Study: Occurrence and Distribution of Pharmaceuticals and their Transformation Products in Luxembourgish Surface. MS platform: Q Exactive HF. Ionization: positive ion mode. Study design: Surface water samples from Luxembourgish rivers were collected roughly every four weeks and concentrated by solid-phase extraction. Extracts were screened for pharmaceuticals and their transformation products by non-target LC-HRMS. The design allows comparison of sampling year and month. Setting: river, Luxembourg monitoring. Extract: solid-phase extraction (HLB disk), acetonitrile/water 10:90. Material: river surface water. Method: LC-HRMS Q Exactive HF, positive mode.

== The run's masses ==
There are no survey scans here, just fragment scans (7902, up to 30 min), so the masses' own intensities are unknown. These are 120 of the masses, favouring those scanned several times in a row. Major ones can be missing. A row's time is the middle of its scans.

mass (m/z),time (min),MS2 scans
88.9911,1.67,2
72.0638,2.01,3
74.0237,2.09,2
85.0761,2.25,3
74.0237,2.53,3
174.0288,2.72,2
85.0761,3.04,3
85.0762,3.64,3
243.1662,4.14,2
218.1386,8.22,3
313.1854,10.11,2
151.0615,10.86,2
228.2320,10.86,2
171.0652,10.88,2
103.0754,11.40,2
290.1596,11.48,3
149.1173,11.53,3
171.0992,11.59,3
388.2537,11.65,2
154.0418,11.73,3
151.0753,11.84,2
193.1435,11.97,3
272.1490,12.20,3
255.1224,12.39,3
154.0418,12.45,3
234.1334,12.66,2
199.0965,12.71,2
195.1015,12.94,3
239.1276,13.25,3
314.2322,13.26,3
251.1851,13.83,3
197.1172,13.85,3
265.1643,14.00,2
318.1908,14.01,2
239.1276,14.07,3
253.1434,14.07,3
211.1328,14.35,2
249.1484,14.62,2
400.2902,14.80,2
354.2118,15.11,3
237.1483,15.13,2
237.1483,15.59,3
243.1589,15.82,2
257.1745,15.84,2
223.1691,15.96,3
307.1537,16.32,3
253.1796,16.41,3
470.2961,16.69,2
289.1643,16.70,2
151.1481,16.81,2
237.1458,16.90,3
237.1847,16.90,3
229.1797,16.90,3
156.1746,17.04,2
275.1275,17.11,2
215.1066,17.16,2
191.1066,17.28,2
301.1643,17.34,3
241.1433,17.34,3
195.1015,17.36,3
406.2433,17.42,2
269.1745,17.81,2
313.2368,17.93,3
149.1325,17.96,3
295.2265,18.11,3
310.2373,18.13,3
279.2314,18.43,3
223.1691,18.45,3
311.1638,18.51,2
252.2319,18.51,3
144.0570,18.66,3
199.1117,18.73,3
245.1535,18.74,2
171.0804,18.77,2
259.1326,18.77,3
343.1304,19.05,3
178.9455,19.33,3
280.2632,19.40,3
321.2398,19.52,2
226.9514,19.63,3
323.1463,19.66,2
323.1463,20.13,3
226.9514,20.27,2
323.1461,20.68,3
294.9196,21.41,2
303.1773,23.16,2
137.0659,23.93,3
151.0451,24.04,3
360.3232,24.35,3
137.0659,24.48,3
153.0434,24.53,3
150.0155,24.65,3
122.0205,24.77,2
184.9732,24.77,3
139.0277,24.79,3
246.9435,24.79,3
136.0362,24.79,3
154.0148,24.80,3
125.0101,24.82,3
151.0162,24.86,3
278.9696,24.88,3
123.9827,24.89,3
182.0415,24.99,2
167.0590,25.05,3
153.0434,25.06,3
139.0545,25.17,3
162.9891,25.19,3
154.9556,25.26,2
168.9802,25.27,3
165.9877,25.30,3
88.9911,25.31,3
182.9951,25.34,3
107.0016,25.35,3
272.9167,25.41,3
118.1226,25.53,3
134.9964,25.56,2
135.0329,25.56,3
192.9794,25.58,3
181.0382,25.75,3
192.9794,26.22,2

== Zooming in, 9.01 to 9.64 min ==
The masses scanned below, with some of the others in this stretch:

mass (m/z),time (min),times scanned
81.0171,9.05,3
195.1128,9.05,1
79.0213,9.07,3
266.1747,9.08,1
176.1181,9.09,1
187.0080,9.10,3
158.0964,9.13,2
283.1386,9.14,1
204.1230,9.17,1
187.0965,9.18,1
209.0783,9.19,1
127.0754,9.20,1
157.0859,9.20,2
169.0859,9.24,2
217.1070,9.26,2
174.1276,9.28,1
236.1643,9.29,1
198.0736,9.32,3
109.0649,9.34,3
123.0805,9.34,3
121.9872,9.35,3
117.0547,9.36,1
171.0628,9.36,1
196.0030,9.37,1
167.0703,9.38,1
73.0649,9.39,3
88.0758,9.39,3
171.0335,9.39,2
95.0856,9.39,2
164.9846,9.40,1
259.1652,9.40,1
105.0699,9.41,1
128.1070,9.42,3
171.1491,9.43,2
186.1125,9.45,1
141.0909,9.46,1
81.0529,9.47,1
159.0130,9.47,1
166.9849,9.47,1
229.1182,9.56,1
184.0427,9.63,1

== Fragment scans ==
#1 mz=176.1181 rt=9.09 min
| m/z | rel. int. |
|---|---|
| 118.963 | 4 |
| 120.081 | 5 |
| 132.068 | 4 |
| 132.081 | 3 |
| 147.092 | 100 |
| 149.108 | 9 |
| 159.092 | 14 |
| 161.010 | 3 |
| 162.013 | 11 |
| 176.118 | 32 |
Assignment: [M+H]+ of C10H13N3, probably Simpinicline, C(=CC1CCNC1)c1cncnc1. Estimated probability 0.81.
Possible structures for C10H13N3 [M+H]+ (probability):
  Simpinicline, C(=CC1CCNC1)c1cncnc1 (0.81)
  none of these (0.19)
Annotated peaks:
  120.081: C8H10N+
  147.092: C9H11N2+
  149.108: C9H13N2+
  159.092: C10H11N2+
  176.118: C10H14N3+ precursor

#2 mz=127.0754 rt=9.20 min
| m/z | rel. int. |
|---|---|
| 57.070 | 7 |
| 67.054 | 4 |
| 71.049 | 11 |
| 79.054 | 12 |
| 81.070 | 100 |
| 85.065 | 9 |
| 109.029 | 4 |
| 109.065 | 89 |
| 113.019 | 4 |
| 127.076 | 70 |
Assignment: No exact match. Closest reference: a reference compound, Cc1cc(O)c(C)o1 ([M+H]+ 113.0597), shifted by +14.0157 (+CH2). Likely C7H10O2, observed as [M+H]+. Suggests one more CH2 (methylated form or homolog). The scaffold is a hypothesis.
Annotated peaks:
  57.070: C4H9+
  67.054: C5H7+
  71.049: C4H7O+
  79.054: C6H7+
  81.070: C6H9+
  85.065: C5H9O+
  109.065: C7H9O+
  127.076: C7H11O2+ precursor

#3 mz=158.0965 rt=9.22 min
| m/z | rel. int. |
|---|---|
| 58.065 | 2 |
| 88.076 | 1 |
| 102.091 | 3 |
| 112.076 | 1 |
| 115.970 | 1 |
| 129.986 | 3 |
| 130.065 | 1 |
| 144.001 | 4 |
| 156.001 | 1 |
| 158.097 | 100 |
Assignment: Best ion formula, uncertain: C11H12N+. Another ion of the same compound would help confirm this.

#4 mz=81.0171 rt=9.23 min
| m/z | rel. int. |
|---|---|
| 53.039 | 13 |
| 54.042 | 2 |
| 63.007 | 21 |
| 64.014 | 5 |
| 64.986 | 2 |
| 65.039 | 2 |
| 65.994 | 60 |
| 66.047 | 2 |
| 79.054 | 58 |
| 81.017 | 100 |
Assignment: Losses from the precursor: H2O to 63.007.

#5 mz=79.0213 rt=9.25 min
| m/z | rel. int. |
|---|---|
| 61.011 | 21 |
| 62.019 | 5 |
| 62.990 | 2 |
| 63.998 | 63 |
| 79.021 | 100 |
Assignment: C2H6OS, seen as [M+H]+; assigned to Dimethyl sulfoxide, C[S+](C)[O-]. Estimated probability 0.90.
Possible structures for C2H6OS [M+H]+ (probability):
  Dimethyl sulfoxide, C[S+](C)[O-] (0.90)
  none of these (0.10)
Annotated peaks:
  61.011: C2H5S+
  79.021: C2H7OS+ precursor

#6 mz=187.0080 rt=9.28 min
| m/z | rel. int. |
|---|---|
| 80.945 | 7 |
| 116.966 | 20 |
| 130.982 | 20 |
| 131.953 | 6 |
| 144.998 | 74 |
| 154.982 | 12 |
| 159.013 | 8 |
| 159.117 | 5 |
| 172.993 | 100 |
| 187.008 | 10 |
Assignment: Losses from the precursor: CH4O to 154.982, C2H2O to 144.998.

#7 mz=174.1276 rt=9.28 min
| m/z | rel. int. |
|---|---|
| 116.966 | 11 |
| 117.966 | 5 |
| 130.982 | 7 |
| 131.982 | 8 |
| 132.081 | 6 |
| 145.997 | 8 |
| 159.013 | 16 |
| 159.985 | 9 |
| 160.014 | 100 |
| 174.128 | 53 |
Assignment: Best ion formula, uncertain: C12H16N+. Another ion of the same compound would help confirm this. Some main peaks are unassigned, so the spectrum may be mixed.

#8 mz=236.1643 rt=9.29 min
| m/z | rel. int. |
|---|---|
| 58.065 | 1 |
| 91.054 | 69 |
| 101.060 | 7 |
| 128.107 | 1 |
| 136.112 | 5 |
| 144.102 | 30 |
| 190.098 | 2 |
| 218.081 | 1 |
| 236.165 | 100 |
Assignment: Likely formula C14H22NO2 ([M]+, ion C14H22NO2+). Estimated probability 0.72.
Possible structures for C14H22NO2 [M]+ (probability):
  C[N+](C)(CCCCC(=O)O)Cc1ccccc1 (in silico) (0.17)
  none of these (0.83)
Annotated peaks:
  91.054: C7H7+
  101.060: C5H9O2+
  136.112: C9H14N+
  144.102: C7H14NO2+
  236.165: C14H22NO2+ precursor

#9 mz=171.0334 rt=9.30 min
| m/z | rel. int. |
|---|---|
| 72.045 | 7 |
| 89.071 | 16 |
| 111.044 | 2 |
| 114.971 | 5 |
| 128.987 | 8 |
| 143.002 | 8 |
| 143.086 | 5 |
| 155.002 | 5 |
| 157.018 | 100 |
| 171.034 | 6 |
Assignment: Probably not a sample metabolite as such: calcium adduct ion, CaC7H10NNa+. Estimated probability 0.72.

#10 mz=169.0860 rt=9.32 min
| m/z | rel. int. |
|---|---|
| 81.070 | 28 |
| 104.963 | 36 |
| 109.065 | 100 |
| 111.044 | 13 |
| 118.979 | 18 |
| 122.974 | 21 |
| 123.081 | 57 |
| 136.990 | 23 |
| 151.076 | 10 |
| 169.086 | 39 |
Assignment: Likely formula C9H12O3 ([M+H]+, ion C9H13O3+). Estimated probability 0.74.
Possible structures for C9H12O3 [M+H]+ (probability):
  Epoxyoxophorone, CC1(C)CC(=O)C2OC2(C)C1=O (0.10)
  none of these (0.90)
Annotated peaks:
  81.070: C6H9+
  109.065: C7H9O+
  111.044: C6H7O2+
  123.081: C8H11O+
  151.076: C9H11O2+
  169.086: C9H13O3+ precursor

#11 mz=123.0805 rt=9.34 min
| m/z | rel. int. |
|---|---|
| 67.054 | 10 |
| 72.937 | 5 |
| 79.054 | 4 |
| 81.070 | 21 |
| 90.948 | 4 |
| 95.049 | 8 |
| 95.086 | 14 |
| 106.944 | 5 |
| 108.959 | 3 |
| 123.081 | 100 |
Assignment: Likely formula C8H10O ([M+H]+, ion C8H11O+). Estimated probability 0.96.
Possible structures for C8H10O [M+H]+ (probability):
  3,4-Xylenol, Cc1ccc(O)cc1C (0.06)
  2-Methylbenzyl alcohol, Cc1ccccc1CO (0.04)
  2,4-dimethylphenol, Cc1ccc(O)c(C)c1 (0.04)
  4-Ethylphenol, CCc1ccc(O)cc1 (0.04)
  2,6-Xylenol, Cc1cccc(C)c1O (0.04)
  none of these (0.78)
Annotated peaks:
  67.054: C5H7+
  79.054: C6H7+
  81.070: C6H9+
  95.049: C6H7O+
  95.086: C7H11+
  123.081: C8H11O+ precursor

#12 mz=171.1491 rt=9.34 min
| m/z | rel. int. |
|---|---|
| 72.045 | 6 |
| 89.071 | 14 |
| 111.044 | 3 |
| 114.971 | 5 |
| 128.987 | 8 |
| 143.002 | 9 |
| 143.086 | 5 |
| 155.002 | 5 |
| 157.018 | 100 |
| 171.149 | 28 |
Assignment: Best ion formula, uncertain: C9H19N2O+. Some main peaks are unassigned, so the spectrum may be mixed.

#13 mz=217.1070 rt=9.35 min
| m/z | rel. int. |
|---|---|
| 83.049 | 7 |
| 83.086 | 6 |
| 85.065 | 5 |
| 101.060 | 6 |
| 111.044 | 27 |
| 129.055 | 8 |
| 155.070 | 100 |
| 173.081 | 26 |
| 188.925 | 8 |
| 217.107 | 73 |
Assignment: Composition C10H17O5+; not identified further. Estimated probability 0.99.
Annotated peaks:
  83.049: C5H7O+
  83.086: C6H11+
  85.065: C5H9O+
  101.060: C5H9O2+
  111.044: C6H7O2+
  129.055: C6H9O3+
  155.070: C8H11O3+
  173.081: C8H13O4+
  217.107: C10H17O5+ precursor

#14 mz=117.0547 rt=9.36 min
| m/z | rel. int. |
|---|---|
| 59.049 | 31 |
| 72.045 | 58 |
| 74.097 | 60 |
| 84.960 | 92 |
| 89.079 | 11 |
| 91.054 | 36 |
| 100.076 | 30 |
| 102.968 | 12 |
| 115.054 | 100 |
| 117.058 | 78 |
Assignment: Likely formula C5H8O3 ([M+H]+, ion C5H9O3+).

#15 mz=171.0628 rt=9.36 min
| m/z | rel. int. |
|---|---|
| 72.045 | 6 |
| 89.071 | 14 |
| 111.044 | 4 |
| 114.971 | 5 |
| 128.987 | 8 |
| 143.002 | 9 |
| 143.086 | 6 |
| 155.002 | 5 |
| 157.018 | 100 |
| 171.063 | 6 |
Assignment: Best ion formula, uncertain: C6H12NaO4+. The call may need more than this one scan. Some main peaks are unassigned, so the spectrum may be mixed.

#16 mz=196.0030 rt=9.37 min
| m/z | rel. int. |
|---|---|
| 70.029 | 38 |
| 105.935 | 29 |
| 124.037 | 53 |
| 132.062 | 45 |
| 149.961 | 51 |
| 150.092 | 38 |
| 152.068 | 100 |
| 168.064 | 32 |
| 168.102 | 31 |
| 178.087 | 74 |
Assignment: Probably not a sample metabolite as such: iron adduct ion, FeC4H12O5+. A better scan would help confirm this. Estimated probability 0.95.

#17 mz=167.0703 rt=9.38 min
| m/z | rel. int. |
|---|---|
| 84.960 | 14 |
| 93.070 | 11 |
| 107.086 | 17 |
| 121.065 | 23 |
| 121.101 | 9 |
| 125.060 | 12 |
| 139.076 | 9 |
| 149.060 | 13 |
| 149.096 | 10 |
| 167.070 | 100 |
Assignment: Composition C9H11O3+; not identified further. Estimated probability 1.00.
Possible structures (probability):
  methyltetrahydrophthalic anhydride, CC12CC=CCC1C(=O)OC2=O as [M+H]+ (0.14)
  6-methyl-3a,4,5,7a-tetrahydro-2-benzofuran-1,3-dione, CC1=CC2C(=O)OC(=O)C2CC1 as [M+H]+ (0.04)
  Vanylglycol, COc1cc(C(O)CO)ccc1O as [M+H-H2O]+ (0.04)
  none of these (0.78)
Annotated peaks:
  93.070: C7H9+
  121.065: C8H9O+
  125.060: C7H9O2+
  139.076: C8H11O2+
  149.060: C9H9O2+
  167.070: C9H11O3+ precursor

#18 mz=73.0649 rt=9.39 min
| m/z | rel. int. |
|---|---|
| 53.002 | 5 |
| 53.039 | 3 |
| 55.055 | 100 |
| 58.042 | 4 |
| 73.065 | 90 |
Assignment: Likely formula C4H8O ([M+H]+, ion C4H9O+). Estimated probability 0.95.
Possible structures for C4H8O [M+H]+ (probability):
  Butanone, CCC(C)=O (0.47)
  2-methylpropanal, CC(C)C=O (0.11)
  none of these (0.42)
Annotated peaks:
  55.055: C4H7+
  73.065: C4H9O+ precursor

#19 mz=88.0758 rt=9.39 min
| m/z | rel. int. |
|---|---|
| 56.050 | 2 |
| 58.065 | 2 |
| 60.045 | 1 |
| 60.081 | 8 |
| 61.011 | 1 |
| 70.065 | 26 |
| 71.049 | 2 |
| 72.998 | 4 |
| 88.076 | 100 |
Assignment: Composition C4H10NO+; not identified further. Estimated probability 1.00.
Annotated peaks:
  56.050: C3H6N+
  58.065: C3H8N+
  60.045: C2H6NO+
  60.081: C3H10N+
  70.065: C4H8N+
  71.049: C4H7O+
  88.076: C4H10NO+ precursor

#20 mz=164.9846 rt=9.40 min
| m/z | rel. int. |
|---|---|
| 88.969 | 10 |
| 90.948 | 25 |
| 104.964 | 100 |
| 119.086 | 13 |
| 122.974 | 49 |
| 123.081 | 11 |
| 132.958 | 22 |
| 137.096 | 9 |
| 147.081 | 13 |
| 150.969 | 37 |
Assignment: Probably not a sample metabolite as such: iron adduct ion, FeC3H9O4+. Estimated probability 0.97.

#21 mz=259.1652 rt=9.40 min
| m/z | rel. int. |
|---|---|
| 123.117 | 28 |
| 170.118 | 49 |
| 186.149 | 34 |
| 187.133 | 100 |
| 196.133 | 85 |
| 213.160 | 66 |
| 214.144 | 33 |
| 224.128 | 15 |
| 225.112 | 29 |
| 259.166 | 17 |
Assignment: Likely formula C12H22N2O4 ([M+H]+, ion C12H23N2O4+). Estimated probability 0.88.
Annotated peaks:
  123.117: C9H15+
  170.118: C9H16NO2+
  186.149: C10H20NO2+
  187.133: C10H19O3+
  196.133: C11H18NO2+
  213.160: C11H21N2O2+
  214.144: C11H20NO3+
  224.128: C12H18NO3+
  259.166: C12H23N2O4+ precursor

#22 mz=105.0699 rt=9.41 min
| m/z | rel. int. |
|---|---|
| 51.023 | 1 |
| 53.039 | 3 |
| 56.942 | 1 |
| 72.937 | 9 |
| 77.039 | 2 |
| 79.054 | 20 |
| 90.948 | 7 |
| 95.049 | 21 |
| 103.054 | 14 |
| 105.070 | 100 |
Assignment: Composition C8H9+; not identified further. A better scan would help confirm this.

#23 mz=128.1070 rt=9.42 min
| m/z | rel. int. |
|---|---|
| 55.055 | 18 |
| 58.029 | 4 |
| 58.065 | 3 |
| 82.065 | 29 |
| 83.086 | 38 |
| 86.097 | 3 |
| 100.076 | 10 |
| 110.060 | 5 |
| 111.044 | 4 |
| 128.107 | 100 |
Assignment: Composition C7H14NO+; not identified further. Estimated probability 1.00.
Possible structures for C7H13NO [M+H]+ (probability):
  N-Cyclohexylformamide, O=CNC1CCCCC1 (0.21)
  none of these (0.79)
Annotated peaks:
  55.055: C4H7+
  58.029: C2H4NO+
  58.065: C3H8N+
  82.065: C5H8N+
  83.086: C6H11+
  86.097: C5H12N+
  100.076: C5H10NO+
  128.107: C7H14NO+ precursor

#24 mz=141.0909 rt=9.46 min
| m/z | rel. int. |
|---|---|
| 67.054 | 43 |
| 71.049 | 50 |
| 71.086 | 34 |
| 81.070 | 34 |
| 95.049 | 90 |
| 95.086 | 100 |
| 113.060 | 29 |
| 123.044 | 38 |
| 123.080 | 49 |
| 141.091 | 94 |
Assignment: Composition C8H13O2+; not identified further. Estimated probability 1.00.
Annotated peaks:
  67.054: C5H7+
  71.049: C4H7O+
  71.086: C5H11+
  81.070: C6H9+
  95.049: C6H7O+
  95.086: C7H11+
  113.060: C6H9O2+
  123.080: C8H11O+
  141.091: C8H13O2+ precursor

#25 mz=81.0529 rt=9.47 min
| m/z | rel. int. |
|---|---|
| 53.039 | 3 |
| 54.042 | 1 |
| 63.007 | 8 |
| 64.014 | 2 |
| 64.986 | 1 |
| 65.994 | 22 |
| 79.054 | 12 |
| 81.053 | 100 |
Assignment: Best ion formula, uncertain: C5H6N+. The selected precursor is its M+1 isotope peak.

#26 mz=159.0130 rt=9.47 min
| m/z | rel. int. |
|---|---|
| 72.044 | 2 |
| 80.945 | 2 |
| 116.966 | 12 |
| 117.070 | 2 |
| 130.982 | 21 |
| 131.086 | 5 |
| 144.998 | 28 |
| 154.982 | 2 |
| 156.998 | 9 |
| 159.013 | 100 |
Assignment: Losses from the precursor: C2H4 to 130.982, C3H6 to 116.966.

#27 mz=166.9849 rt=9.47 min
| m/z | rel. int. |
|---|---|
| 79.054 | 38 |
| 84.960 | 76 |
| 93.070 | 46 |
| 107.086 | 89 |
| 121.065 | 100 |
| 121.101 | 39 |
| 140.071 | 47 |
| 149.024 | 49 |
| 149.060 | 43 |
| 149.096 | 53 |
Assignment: Likely inorganic or metal-containing ion. A better scan would help confirm this. Estimated probability 0.78.

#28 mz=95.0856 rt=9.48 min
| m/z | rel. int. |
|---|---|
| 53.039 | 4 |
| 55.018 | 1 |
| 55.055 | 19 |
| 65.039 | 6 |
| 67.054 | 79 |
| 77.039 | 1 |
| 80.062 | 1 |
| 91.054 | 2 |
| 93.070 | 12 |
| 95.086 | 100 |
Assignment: Composition C7H11+; not identified further. Estimated probability 1.00.
Annotated peaks:
  53.039: C4H5+
  55.055: C4H7+
  65.039: C5H5+
  67.054: C5H7+
  95.086: C7H11+ precursor

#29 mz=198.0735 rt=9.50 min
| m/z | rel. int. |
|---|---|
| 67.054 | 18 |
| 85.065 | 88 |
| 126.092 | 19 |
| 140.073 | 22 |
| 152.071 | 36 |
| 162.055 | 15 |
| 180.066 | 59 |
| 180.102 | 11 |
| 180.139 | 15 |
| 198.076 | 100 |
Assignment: Small ions: 126.092 C7H12NO+, 85.065 C5H9O+, 67.054 C5H7+.

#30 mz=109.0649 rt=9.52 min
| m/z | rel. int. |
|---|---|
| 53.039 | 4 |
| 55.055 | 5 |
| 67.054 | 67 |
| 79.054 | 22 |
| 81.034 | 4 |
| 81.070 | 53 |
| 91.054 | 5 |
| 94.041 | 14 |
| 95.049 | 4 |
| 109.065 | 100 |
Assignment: Composition C7H9O+; not identified further. Estimated probability 1.00.
Annotated peaks:
  53.039: C4H5+
  55.055: C4H7+
  67.054: C5H7+
  79.054: C6H7+
  81.034: C5H5O+
  81.070: C6H9+
  91.054: C7H7+
  94.041: C6H6O+•
  95.049: C6H7O+
  109.065: C7H9O+ precursor

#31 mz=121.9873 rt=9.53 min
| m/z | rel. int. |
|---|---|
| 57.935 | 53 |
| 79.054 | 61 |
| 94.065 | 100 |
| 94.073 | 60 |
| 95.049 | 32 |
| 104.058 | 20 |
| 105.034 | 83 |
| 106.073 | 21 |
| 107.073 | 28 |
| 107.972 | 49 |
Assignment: No confident match or formula.

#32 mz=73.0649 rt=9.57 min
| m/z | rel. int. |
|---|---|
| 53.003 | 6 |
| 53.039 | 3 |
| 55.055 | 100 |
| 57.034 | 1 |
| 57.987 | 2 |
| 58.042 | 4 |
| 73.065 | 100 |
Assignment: Likely formula C4H8O ([M+H]+, ion C4H9O+). Estimated probability 0.94.
Possible structures for C4H8O [M+H]+ (probability):
  Tetrahydrofuran, C1CCOC1 (0.25)
  Butanone, CCC(C)=O (0.08)
  2-methylpropanal, CC(C)C=O (0.06)
  Cyclobutanol, OC1CCC1 (0.03)
  none of these (0.58)
Annotated peaks:
  55.055: C4H7+
  73.065: C4H9O+ precursor

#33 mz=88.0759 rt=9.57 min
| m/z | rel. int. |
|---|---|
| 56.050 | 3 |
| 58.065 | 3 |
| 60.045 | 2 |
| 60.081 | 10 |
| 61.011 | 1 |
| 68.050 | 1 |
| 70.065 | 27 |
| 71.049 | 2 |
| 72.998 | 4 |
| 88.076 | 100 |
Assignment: Likely formula C4H9NO ([M+H]+, ion C4H10NO+). Estimated probability 0.79.
Possible structures for C4H9NO [M+H]+ (probability):
  2-methylazetidin-2-ol, CC1(O)CCN1 (0.04)
  3-aminobut-3-en-2-ol, C=C(N)C(C)O (0.04)
  1-imino-2-methylpropan-2-ol, CC(C)(O)C=N (0.03)
  none of these (0.89)
Annotated peaks:
  56.050: C3H6N+
  58.065: C3H8N+
  60.045: C2H6NO+
  60.081: C3H10N+
  70.065: C4H8N+
  71.049: C4H7O+
  88.076: C4H10NO+ precursor

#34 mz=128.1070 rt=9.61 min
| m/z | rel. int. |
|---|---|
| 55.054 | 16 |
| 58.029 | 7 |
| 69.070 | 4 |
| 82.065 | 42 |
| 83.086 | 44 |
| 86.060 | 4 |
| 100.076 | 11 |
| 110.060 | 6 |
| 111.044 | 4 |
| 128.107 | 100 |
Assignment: Composition C7H14NO+; not identified further. Estimated probability 1.00.
Possible structures for C7H13NO [M+H]+ (probability):
  N-Cyclohexylformamide, O=CNC1CCCCC1 (0.21)
  none of these (0.79)
Annotated peaks:
  55.054: C4H7+
  58.029: C2H4NO+
  69.070: C5H9+
  82.065: C5H8N+
  83.086: C6H11+
  86.060: C4H8NO+
  100.076: C5H10NO+
  128.107: C7H14NO+ precursor

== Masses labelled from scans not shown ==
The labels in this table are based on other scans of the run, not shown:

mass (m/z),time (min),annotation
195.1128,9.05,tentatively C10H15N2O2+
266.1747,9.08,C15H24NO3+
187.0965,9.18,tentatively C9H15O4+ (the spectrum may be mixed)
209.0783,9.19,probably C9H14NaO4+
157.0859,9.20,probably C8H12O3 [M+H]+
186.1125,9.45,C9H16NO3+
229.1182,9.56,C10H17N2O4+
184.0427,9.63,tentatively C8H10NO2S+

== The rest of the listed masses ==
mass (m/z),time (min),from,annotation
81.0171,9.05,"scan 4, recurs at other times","unlabelled (perhaps background, or a peak's tail)"
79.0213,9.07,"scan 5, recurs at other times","Dimethyl sulfoxide, C2H6OS [M+H]+, usually a lab contaminant (perhaps background, or a peak's tail)"
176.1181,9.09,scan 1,"likely Simpinicline, C10H13N3 [M+H]+"
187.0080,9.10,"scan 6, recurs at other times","unlabelled (perhaps background, or a peak's tail)"
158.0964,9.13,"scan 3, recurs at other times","tentatively C11H12N+ (perhaps background, or a peak's tail)"
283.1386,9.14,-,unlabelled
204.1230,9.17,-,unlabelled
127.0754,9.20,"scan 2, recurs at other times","probably C7H10O2 [M+H]+ (perhaps background, or a peak's tail)"
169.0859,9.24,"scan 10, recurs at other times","probably C9H12O3 [M+H]+ (perhaps background, or a peak's tail)"
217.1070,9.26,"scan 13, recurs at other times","C10H17O5+ (perhaps background, or a peak's tail)"
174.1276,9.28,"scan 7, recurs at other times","tentatively C12H16N+ (the spectrum may be mixed) (perhaps background, or a peak's tail)"
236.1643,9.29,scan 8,probably C14H22NO2 [M]+
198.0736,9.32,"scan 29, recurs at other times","unlabelled (perhaps background, or a peak's tail)"
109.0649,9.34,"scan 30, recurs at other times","C7H9O+ (perhaps background, or a peak's tail)"
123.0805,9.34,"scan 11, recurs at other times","probably C8H10O [M+H]+ (perhaps background, or a peak's tail)"
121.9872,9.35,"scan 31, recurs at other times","unlabelled (perhaps background, or a peak's tail)"
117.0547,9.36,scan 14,probably C5H8O3 [M+H]+
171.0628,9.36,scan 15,tentatively C6H12NaO4+ (the spectrum may be mixed)
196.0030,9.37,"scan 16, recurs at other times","probably an iron adduct ion (perhaps background, or a peak's tail)"
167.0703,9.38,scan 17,C9H11O3+
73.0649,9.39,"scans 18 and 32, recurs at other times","probably C4H8O [M+H]+ (perhaps background, or a peak's tail)"
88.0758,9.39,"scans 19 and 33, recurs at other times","probably C4H9NO [M+H]+ (perhaps background, or a peak's tail)"
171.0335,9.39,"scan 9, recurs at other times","probably a calcium adduct ion (perhaps background, or a peak's tail)"
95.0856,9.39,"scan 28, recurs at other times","C7H11+ (perhaps background, or a peak's tail)"
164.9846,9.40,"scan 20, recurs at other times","probably an iron adduct ion (perhaps background, or a peak's tail)"
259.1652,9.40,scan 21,probably C12H22N2O4 [M+H]+
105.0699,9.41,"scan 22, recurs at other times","probably C8H9+ (perhaps background, or a peak's tail)"
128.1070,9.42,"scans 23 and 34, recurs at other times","C7H14NO+ (perhaps background, or a peak's tail)"
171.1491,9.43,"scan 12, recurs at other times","tentatively C9H19N2O+ (the spectrum may be mixed) (perhaps background, or a peak's tail)"
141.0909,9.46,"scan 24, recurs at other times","C8H13O2+ (perhaps background, or a peak's tail)"
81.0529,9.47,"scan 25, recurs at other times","perhaps an isotope peak of C5H6N+ (perhaps background, or a peak's tail)"
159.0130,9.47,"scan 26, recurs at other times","unlabelled (perhaps background, or a peak's tail)"
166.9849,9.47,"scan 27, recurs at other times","probably an inorganic or metal-containing ion (perhaps background, or a peak's tail)"